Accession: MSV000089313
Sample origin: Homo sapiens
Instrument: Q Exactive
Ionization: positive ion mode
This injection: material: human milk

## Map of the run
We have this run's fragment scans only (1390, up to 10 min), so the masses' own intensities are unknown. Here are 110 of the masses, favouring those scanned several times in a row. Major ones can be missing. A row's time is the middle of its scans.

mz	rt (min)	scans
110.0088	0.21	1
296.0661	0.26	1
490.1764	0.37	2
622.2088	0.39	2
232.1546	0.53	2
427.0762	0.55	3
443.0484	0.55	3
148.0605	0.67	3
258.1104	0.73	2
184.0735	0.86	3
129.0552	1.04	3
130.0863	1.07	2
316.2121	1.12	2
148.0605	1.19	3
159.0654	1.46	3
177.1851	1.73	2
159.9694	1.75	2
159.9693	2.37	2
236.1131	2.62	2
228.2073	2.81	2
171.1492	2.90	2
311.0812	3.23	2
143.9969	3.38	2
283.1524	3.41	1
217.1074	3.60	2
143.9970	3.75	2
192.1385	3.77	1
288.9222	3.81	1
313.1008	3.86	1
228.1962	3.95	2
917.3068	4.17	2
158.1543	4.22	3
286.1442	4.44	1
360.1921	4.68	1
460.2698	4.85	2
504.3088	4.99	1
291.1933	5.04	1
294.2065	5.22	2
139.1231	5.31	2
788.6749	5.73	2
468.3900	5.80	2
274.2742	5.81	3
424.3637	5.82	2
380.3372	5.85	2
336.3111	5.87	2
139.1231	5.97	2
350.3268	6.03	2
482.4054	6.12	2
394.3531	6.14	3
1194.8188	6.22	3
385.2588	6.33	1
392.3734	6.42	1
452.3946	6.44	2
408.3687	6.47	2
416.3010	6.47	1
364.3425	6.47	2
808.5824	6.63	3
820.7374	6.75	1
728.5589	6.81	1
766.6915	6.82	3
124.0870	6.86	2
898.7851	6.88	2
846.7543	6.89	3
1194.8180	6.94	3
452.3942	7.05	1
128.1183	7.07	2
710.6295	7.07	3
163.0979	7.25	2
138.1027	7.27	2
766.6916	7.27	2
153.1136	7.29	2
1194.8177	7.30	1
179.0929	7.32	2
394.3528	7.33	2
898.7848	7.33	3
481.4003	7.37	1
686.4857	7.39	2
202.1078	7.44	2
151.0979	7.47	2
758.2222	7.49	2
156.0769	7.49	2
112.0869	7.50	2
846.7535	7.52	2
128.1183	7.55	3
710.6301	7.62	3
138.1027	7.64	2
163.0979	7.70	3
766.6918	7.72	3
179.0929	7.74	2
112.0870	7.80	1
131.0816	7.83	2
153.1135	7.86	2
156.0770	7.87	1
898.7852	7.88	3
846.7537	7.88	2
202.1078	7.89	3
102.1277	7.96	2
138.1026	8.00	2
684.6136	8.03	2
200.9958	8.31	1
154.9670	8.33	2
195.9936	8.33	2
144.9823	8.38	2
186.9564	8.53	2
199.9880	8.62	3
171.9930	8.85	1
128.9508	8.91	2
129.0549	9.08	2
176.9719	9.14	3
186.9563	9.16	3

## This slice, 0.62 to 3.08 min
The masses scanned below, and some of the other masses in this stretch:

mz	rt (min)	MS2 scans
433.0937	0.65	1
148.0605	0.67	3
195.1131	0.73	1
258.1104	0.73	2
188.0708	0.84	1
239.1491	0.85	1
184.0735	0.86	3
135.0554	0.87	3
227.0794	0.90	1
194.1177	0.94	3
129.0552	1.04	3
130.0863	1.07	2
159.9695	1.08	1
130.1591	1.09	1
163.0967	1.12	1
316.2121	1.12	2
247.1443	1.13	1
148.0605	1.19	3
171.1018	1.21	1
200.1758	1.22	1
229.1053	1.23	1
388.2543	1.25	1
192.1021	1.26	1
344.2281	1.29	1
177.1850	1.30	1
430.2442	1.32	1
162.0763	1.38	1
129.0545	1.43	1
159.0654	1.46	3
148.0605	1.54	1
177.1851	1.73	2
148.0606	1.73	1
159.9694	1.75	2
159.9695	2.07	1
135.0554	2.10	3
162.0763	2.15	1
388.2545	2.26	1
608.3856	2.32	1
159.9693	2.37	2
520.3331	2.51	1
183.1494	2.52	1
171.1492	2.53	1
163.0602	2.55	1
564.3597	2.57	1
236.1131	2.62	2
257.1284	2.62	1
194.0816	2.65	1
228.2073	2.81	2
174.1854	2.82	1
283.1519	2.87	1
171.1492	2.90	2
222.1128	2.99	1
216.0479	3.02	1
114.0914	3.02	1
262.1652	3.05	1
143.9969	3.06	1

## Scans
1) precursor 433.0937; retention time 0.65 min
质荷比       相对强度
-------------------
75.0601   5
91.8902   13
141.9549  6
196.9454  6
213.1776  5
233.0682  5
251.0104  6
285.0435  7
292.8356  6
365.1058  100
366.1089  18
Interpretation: Candidate ion formulas, none certain: C20H16F3N4O2S+ 0.23.

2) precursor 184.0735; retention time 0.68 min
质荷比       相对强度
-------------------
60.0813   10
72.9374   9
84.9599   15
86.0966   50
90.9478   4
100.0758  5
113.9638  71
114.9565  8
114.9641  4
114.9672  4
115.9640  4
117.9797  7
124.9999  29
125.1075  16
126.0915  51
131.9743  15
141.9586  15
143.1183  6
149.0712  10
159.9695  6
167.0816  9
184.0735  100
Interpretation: Ion formula C5H15NO4P+; adduct and structure open. Much of the strong signal is not assigned to this ion.

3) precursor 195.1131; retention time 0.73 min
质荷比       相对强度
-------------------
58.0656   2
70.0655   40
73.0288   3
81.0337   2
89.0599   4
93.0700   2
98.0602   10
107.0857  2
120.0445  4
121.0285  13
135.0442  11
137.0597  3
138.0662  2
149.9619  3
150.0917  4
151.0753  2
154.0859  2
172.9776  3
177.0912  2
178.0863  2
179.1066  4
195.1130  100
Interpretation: [M+H]+ of C10H14N2O2; a weak lead is O=C1C2CCCN2C(=O)C2CCCN12 or something close to it. Confidence 0.56.
Peak assignments:
- 58.0656: C3H8N+
- 70.0655: C4H8N+
- 73.0288: C3H5O2+
- 81.0337: C5H5O+
- 93.0700: C7H9+
- 98.0602: C5H8NO+
- 107.0857: C8H11+
- 120.0445: C7H6NO+
- 121.0285: C7H5O2+
- 135.0442: C8H7O2+
- 137.0597: C8H9O2+
- 150.0917: C9H12NO+
- 151.0753: C9H11O2+
- 178.0863: C10H12NO2+
- 195.1130: C10H15N2O2+ (precursor)

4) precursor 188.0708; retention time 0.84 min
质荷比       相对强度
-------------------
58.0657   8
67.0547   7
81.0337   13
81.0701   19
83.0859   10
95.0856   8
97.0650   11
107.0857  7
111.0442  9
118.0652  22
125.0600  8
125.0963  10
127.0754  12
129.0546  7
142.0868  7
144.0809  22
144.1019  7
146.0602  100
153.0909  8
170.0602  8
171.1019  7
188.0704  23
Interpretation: Ion formula C11H10NO2+; adduct and structure open. Confidence 1.00.
Peak assignments:
- 67.0547: C5H7+
- 81.0337: C5H5O+
- 111.0442: C6H7O2+
- 118.0652: C8H8N+
- 144.0809: C10H10N+
- 146.0602: C9H8NO+
- 170.0602: C11H8NO+
- 188.0704: C11H10NO2+ (precursor)

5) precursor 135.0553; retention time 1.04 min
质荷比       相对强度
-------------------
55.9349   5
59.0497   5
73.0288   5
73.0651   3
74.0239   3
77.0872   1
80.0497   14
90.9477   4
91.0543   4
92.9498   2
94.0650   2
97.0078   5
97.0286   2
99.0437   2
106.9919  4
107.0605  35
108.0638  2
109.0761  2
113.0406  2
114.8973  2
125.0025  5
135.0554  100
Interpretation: Ion formula C7H7N2O+; adduct and structure open. Confidence 1.00.
Peak assignments:
- 80.0497: C5H6N+
- 107.0605: C6H7N2+
- 135.0554: C7H7N2O+ (precursor)

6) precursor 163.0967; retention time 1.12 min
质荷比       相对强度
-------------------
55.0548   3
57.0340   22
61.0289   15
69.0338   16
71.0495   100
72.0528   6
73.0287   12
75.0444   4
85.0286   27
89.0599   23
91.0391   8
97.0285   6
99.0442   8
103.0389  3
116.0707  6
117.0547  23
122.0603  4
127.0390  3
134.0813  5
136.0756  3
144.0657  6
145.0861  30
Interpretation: Ion formula C7H15O4+; adduct and structure open. Confidence 1.00.
Peak assignments:
- 57.0340: C3H5O+
- 61.0289: C2H5O2+
- 69.0338: C4H5O+
- 71.0495: C4H7O+
- 73.0287: C3H5O2+
- 75.0444: C3H7O2+
- 85.0286: C4H5O2+
- 89.0599: C4H9O2+
- 91.0391: C3H7O3+
- 97.0285: C5H5O2+
- 99.0442: C5H7O2+
- 117.0547: C5H9O3+
- 145.0861: C7H13O3+

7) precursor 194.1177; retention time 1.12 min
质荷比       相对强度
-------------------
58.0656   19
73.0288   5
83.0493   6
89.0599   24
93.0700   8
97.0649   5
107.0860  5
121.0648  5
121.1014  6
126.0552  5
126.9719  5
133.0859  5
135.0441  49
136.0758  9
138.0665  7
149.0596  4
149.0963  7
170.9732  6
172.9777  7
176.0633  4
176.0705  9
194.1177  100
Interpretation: Ion formula C11H16NO2+; adduct and structure open. Confidence 0.95.
Peak assignments:
- 58.0656: C3H8N+
- 73.0288: C3H5O2+
- 83.0493: C5H7O+
- 93.0700: C7H9+
- 97.0649: C6H9O+
- 107.0860: C8H11+
- 121.0648: C8H9O+
- 121.1014: C9H13+
- 126.0552: C6H8NO2+
- 135.0441: C8H7O2+
- 136.0758: C8H10NO+
- 149.0596: C9H9O2+
- 149.0963: C10H13O+
- 194.1177: C11H16NO2+ (precursor)
Possible structures for C11H15NO2 [M+H]+ (probability):
- 7% 1,3-Benzodioxolylbutanamine, CCC(N)Cc1ccc2c(c1)OCO2
- 6% 3,4-Methylenedioxy-N-methylamphetamine (MDMA), CNC(C)Cc1ccc2c(c1)OCO2
- 87% other

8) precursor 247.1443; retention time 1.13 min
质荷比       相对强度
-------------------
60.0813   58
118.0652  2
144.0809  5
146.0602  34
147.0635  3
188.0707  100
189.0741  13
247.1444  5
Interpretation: Hypaphorine, C14H18N2O2, [M+H]+, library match (level 2). SMILES C[N+](C)(C)C(Cc1c[nH]c2ccccc12)C(=O)[O-].
Peak assignments:
- 60.0813: C3H10N+ protonated trimethylamine
- 118.0652: C8H8N+ (piece *c1c[nH]c2ccccc12)
- 144.0809: C10H10N+
- 146.0602: C9H8NO+
- 188.0707: C11H10NO2+
- 247.1444: C14H19N2O2+ (precursor)

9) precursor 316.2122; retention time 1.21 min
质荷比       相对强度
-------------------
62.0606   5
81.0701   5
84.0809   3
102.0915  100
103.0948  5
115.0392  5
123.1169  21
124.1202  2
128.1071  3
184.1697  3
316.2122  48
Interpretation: Likely formula C16H29NO5 ([M+H]+, ion C16H30NO5+). Confidence 0.91. Likely class: Fatty Acyls.
Peak assignments:
- 62.0606: C2H8NO+
- 81.0701: C6H9+
- 102.0915: C5H12NO+
- 115.0392: C5H7O3+
- 123.1169: C9H15+
- 316.2122: C16H30NO5+ (precursor)
Possible structures for C16H29NO5 [M+H]+ (probability):
- 11% COC(=O)CCC(=O)OCCN1C(C)(C)CC(O)CC1(C)C
- 3% CC1(C)CC(OC(=O)CCCC(=O)O)CC(C)(C)N1CCO (in silico)
- 3% COC(=O)CCC(=O)OC1CC(C)(C)N(CCO)C(C)(C)C1 (in silico)
- 83% other

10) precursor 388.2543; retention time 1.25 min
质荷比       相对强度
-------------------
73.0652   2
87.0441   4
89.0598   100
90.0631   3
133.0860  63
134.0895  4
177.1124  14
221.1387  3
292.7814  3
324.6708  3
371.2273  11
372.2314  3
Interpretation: [M+NH4]+ of C16H34O9: Octaethylene glycol, OCCOCCOCCOCCOCCOCCOCCOCCO, or an isomer much like it. Confidence 0.92.
Peak assignments:
- 89.0598: C4H9O2+
- 133.0860: C6H13O3+
- 177.1124: C8H17O4+
- 371.2273: C16H35O9+
Possible structures for C16H34O9 [M+NH4]+ (probability):
- 45% Octaethylene glycol, OCCOCCOCCOCCOCCOCCOCCOCCO
- 55% other

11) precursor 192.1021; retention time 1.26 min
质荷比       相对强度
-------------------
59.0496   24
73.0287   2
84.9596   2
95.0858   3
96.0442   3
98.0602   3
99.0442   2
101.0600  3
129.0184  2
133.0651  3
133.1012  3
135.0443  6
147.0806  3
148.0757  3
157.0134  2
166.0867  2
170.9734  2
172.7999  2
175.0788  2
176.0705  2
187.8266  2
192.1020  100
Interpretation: Ion formula C11H14NO2+; adduct and structure open. Confidence 0.90.
Peak assignments:
- 59.0496: C3H7O+
- 73.0287: C3H5O2+
- 95.0858: C7H11+
- 96.0442: C5H6NO+
- 98.0602: C5H8NO+
- 99.0442: C5H7O2+
- 101.0600: C5H9O2+
- 133.0651: C9H9O+
- 133.1012: C10H13+
- 135.0443: C8H7O2+
- 147.0806: C10H11O+
- 148.0757: C9H10NO+
- 166.0867: C9H12NO2+
- 176.0705: C10H10NO2+
- 192.1020: C11H14NO2+ (precursor)

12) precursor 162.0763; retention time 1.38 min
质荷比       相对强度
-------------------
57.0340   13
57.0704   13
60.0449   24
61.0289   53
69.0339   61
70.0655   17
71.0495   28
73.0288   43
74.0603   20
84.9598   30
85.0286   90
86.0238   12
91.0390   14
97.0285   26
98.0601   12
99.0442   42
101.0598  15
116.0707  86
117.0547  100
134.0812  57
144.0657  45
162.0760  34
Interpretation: Formula only (level 4): ion C6H12NO4+; adduct uncertain.
Peak assignments:
- 57.0340: C3H5O+
- 57.0704: C4H9+
- 60.0449: C2H6NO+
- 61.0289: C2H5O2+
- 69.0339: C4H5O+
- 70.0655: C4H8N+
- 71.0495: C4H7O+
- 73.0288: C3H5O2+
- 74.0603: C3H8NO+
- 85.0286: C4H5O2+
- 86.0238: C3H4NO2+
- 91.0390: C3H7O3+
- 97.0285: C5H5O2+
- 98.0601: C5H8NO+
- 99.0442: C5H7O2+
- 101.0598: C5H9O2+
- 116.0707: C5H10NO2+
- 117.0547: C5H9O3+
- 134.0812: C5H12NO3+
- 144.0657: C6H10NO3+
- 162.0760: C6H12NO4+ (precursor)

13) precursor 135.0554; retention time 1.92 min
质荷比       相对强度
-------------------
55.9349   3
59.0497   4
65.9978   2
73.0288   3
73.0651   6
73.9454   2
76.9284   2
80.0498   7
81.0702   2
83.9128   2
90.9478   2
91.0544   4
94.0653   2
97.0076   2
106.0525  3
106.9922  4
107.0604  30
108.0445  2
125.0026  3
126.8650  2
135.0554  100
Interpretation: Ion formula C7H7N2O+; adduct and structure open. Confidence 1.00.
Peak assignments:
- 65.9978: C3NO+
- 80.0498: C5H6N+
- 106.0525: C6H6N2+•
- 107.0604: C6H7N2+
- 108.0445: C6H6NO+
- 135.0554: C7H7N2O+ (precursor)

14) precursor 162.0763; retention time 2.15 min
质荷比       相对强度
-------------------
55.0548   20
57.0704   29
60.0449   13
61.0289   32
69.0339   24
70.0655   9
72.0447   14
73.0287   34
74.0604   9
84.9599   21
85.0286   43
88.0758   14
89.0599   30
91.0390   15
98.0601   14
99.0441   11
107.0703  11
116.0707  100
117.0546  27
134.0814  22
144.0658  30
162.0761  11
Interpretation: Ion formula C6H12NO4+; adduct and structure open. Confidence 1.00.
Peak assignments:
- 55.0548: C4H7+
- 57.0704: C4H9+
- 60.0449: C2H6NO+
- 61.0289: C2H5O2+
- 69.0339: C4H5O+
- 70.0655: C4H8N+
- 72.0447: C3H6NO+
- 73.0287: C3H5O2+
- 74.0604: C3H8NO+
- 85.0286: C4H5O2+
- 88.0758: C4H10NO+
- 89.0599: C4H9O2+
- 91.0390: C3H7O3+
- 98.0601: C5H8NO+
- 99.0441: C5H7O2+
- 107.0703: C4H11O3+
- 116.0707: C5H10NO2+
- 117.0546: C5H9O3+
- 134.0814: C5H12NO3+
- 144.0658: C6H10NO3+
- 162.0761: C6H12NO4+ (precursor)

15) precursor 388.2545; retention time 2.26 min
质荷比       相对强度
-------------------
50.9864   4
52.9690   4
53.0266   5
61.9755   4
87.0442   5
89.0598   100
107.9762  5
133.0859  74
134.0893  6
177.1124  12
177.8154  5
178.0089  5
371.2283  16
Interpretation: [M+NH4]+ of C16H34O9: Octaethylene glycol, OCCOCCOCCOCCOCCOCCOCCOCCO, or an isomer much like it. Confidence 0.91. Likely class: Organooxygen compounds.
Peak assignments:
- 87.0442: C4H7O2+
- 89.0598: C4H9O2+
- 133.0859: C6H13O3+
- 177.1124: C8H17O4+
- 371.2283: C16H35O9+
Possible structures for C16H34O9 [M+NH4]+ (probability):
- 48% Octaethylene glycol, OCCOCCOCCOCCOCCOCCOCCOCCO
- 52% other

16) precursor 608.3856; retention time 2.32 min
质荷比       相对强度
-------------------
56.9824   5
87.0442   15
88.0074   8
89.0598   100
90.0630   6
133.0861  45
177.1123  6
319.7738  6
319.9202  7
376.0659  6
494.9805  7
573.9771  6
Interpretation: C26H54O14, seen as [M+NH4]+; assigned to HO-PEG13-OH, OCCOCCOCCOCCOCCOCCOCCOCCOCCOCCOCCOCCOCCO. Confidence 0.95.
Peak assignments:
- 87.0442: C4H7O2+
- 89.0598: C4H9O2+ (piece *CCOCCO)
- 133.0861: C6H13O3+ (piece *CCOCCOCCO)
- 177.1123: C8H17O4+ (piece *CCOCCOCCOCCO)
Possible structures for C26H54O14 [M+NH4]+ (probability):
- 95% HO-PEG13-OH, OCCOCCOCCOCCOCCOCCOCCOCCOCCOCCOCCOCCOCCO
- 5% other

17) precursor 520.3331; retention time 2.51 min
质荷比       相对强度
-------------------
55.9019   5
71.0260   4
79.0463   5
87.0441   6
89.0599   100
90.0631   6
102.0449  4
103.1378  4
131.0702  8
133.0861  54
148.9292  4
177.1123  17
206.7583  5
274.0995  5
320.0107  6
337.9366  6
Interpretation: [M+NH4]+ of C22H46O12. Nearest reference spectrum undecaethylene glycol, OCCOCCOCCOCCOCCOCCOCCOCCOCCOCCOCCO; the fit is partial, so an isomer is as likely. Class: Organic oxygen compounds > Organooxygen compounds.
Peak assignments:
- 87.0441: C4H7O2+
- 89.0599: C4H9O2+
- 131.0702: C6H11O3+
- 133.0861: C6H13O3+
- 177.1123: C8H17O4+

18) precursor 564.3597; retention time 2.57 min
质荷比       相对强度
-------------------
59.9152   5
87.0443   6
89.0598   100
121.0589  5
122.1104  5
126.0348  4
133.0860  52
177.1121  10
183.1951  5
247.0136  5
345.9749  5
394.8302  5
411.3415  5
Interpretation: C24H50O13, seen as [M+NH4]+; assigned to dodecaethylene glycol, OCCOCCOCCOCCOCCOCCOCCOCCOCCOCCOCCOCCO. Confidence 0.94. Likely class: Organooxygen compounds.
Peak assignments:
- 87.0443: C4H7O2+
- 89.0598: C4H9O2+ (piece *CCOCCO)
- 133.0860: C6H13O3+ (piece *CCOCCOCCO)
- 177.1121: C8H17O4+ (piece *CCOCCOCCOCCO)
Possible structures for C24H50O13 [M+NH4]+ (probability):
- 94% dodecaethylene glycol, OCCOCCOCCOCCOCCOCCOCCOCCOCCOCCOCCOCCO
- 6% other

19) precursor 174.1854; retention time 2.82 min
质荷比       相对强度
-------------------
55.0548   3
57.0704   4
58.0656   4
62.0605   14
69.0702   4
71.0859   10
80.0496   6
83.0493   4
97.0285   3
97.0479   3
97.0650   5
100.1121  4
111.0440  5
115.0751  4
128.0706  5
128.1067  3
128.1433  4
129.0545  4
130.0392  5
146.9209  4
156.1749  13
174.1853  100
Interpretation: Likely formula C10H23NO ([M+H]+, ion C10H24NO+). Confidence 0.92.
Peak assignments:
- 55.0548: C4H7+
- 57.0704: C4H9+
- 58.0656: C3H8N+
- 62.0605: C2H8NO+
- 69.0702: C5H9+
- 71.0859: C5H11+
- 100.1121: C6H14N+
- 128.1433: C8H18N+
- 156.1749: C10H22N+
- 174.1853: C10H24NO+ (precursor)
Possible structures for C10H23NO [M+H]+ (probability):
- 32% 2-(dibutylamino)ethanol, CCCCN(CCO)CCCC
- 4% 2-(2-ethylhexylamino)ethanol, CCCCC(CC)CNCCO
- 64% other

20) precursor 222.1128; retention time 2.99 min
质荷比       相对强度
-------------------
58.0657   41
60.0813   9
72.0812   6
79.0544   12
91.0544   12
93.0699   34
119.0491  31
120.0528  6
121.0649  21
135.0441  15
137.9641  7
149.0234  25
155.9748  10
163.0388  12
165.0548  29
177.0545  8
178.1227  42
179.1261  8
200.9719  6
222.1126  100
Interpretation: Ion formula C12H16NO3+; adduct and structure open. Confidence 0.99.
Peak assignments:
- 58.0657: C3H8N+
- 60.0813: C3H10N+
- 72.0812: C4H10N+
- 79.0544: C6H7+
- 91.0544: C7H7+
- 93.0699: C7H9+
- 119.0491: C8H7O+
- 121.0649: C8H9O+
- 135.0441: C8H7O2+
- 149.0234: C8H5O3+
- 163.0388: C9H7O3+
- 165.0548: C9H9O3+
- 177.0545: C10H9O3+
- 178.1227: C11H16NO+
- 222.1126: C12H16NO3+ (precursor)

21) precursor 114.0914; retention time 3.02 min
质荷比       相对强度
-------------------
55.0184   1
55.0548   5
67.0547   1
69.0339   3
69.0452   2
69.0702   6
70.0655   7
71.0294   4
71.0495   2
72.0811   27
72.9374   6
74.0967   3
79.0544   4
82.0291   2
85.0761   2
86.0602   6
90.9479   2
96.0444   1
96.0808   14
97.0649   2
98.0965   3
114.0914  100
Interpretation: Ion formula C6H12NO+; adduct and structure open. Confidence 1.00.
Peak assignments:
- 55.0184: C3H3O+
- 55.0548: C4H7+
- 67.0547: C5H7+
- 69.0339: C4H5O+
- 69.0702: C5H9+
- 70.0655: C4H8N+
- 71.0495: C4H7O+
- 72.0811: C4H10N+
- 79.0544: C6H7+
- 86.0602: C4H8NO+
- 96.0808: C6H10N+
- 97.0649: C6H9O+
- 114.0914: C6H12NO+ (precursor)

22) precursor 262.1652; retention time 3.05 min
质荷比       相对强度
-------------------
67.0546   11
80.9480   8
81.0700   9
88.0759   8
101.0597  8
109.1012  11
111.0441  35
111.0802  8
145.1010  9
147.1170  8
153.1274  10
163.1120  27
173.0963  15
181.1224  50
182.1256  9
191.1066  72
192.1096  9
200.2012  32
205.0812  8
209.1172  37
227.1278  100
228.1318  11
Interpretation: Ion formula C12H24NO5+; adduct and structure open. Confidence 1.00.
Peak assignments:
- 67.0546: C5H7+
- 81.0700: C6H9+
- 101.0597: C5H9O2+
- 109.1012: C8H13+
- 111.0441: C6H7O2+
- 111.0802: C7H11O+
- 145.1010: C11H13+
- 147.1170: C11H15+
- 153.1274: C10H17O+
- 163.1120: C11H15O+
- 173.0963: C12H13O+
- 181.1224: C11H17O2+
- 191.1066: C12H15O2+
- 209.1172: C12H17O3+
- 227.1278: C12H19O4+

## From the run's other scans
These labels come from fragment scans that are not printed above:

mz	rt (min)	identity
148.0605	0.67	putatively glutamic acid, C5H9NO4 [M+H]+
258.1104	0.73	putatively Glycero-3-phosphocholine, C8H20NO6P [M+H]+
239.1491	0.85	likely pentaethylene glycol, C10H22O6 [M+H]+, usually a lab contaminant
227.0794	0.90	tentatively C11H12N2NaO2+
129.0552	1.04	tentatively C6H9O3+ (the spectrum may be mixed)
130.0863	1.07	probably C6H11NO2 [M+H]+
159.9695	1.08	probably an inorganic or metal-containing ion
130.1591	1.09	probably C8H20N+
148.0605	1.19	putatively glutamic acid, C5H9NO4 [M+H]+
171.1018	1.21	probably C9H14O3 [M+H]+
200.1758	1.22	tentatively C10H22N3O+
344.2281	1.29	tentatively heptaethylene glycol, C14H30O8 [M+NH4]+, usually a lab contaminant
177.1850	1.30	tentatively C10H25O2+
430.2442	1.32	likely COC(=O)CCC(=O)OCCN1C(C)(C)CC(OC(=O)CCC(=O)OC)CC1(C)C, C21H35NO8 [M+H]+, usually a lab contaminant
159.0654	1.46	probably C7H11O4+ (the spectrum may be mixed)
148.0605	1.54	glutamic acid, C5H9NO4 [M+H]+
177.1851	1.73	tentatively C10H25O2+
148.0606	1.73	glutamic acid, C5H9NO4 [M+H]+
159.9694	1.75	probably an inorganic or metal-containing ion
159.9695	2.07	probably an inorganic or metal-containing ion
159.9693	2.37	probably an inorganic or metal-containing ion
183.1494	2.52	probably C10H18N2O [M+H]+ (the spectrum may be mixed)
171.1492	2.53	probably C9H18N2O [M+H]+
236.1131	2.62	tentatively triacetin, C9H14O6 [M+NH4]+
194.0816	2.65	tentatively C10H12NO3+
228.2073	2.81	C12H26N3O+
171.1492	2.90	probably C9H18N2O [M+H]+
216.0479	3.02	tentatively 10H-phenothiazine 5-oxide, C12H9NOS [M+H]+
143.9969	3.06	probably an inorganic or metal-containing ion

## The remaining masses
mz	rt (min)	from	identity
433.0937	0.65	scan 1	not assigned
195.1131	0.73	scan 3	tentatively O=C1C2CCCN2C(=O)C2CCCN12 or an isomer, C10H14N2O2 [M+H]+
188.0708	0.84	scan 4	C11H10NO2+
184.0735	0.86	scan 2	probably C5H15NO4P+ (the spectrum may be mixed)
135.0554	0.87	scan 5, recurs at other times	C7H7N2O+ (perhaps background, or a peak's tail)
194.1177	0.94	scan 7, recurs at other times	C11H16NO2+ (perhaps background, or a peak's tail)
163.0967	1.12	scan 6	C7H15O4+
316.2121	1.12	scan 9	probably C16H29NO5 [M+H]+
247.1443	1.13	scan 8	putatively Hypaphorine, C14H18N2O2 [M+H]+
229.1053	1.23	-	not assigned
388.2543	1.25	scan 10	Octaethylene glycol or an isomer, C16H34O9 [M+NH4]+, usually a lab contaminant
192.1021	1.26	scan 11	C11H14NO2+
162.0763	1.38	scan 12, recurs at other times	C6H12NO4+ (perhaps background, or a peak's tail)
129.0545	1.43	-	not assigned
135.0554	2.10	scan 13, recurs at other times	C7H7N2O+ (perhaps background, or a peak's tail)
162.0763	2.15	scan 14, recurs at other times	C6H12NO4+ (perhaps background, or a peak's tail)
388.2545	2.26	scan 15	Octaethylene glycol or an isomer, C16H34O9 [M+NH4]+, usually a lab contaminant
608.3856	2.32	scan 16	HO-PEG13-OH, C26H54O14 [M+NH4]+, usually a lab contaminant
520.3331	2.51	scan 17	tentatively undecaethylene glycol or an isomer, C22H46O12 [M+NH4]+, usually a lab contaminant
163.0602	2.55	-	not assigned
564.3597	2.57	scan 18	dodecaethylene glycol, C24H50O13 [M+NH4]+, usually a lab contaminant
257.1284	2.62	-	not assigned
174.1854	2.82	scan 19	probably C10H23NO [M+H]+
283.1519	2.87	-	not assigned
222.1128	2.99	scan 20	C12H16NO3+
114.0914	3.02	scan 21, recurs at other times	C6H12NO+ (perhaps background, or a peak's tail)
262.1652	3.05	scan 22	C12H24NO5+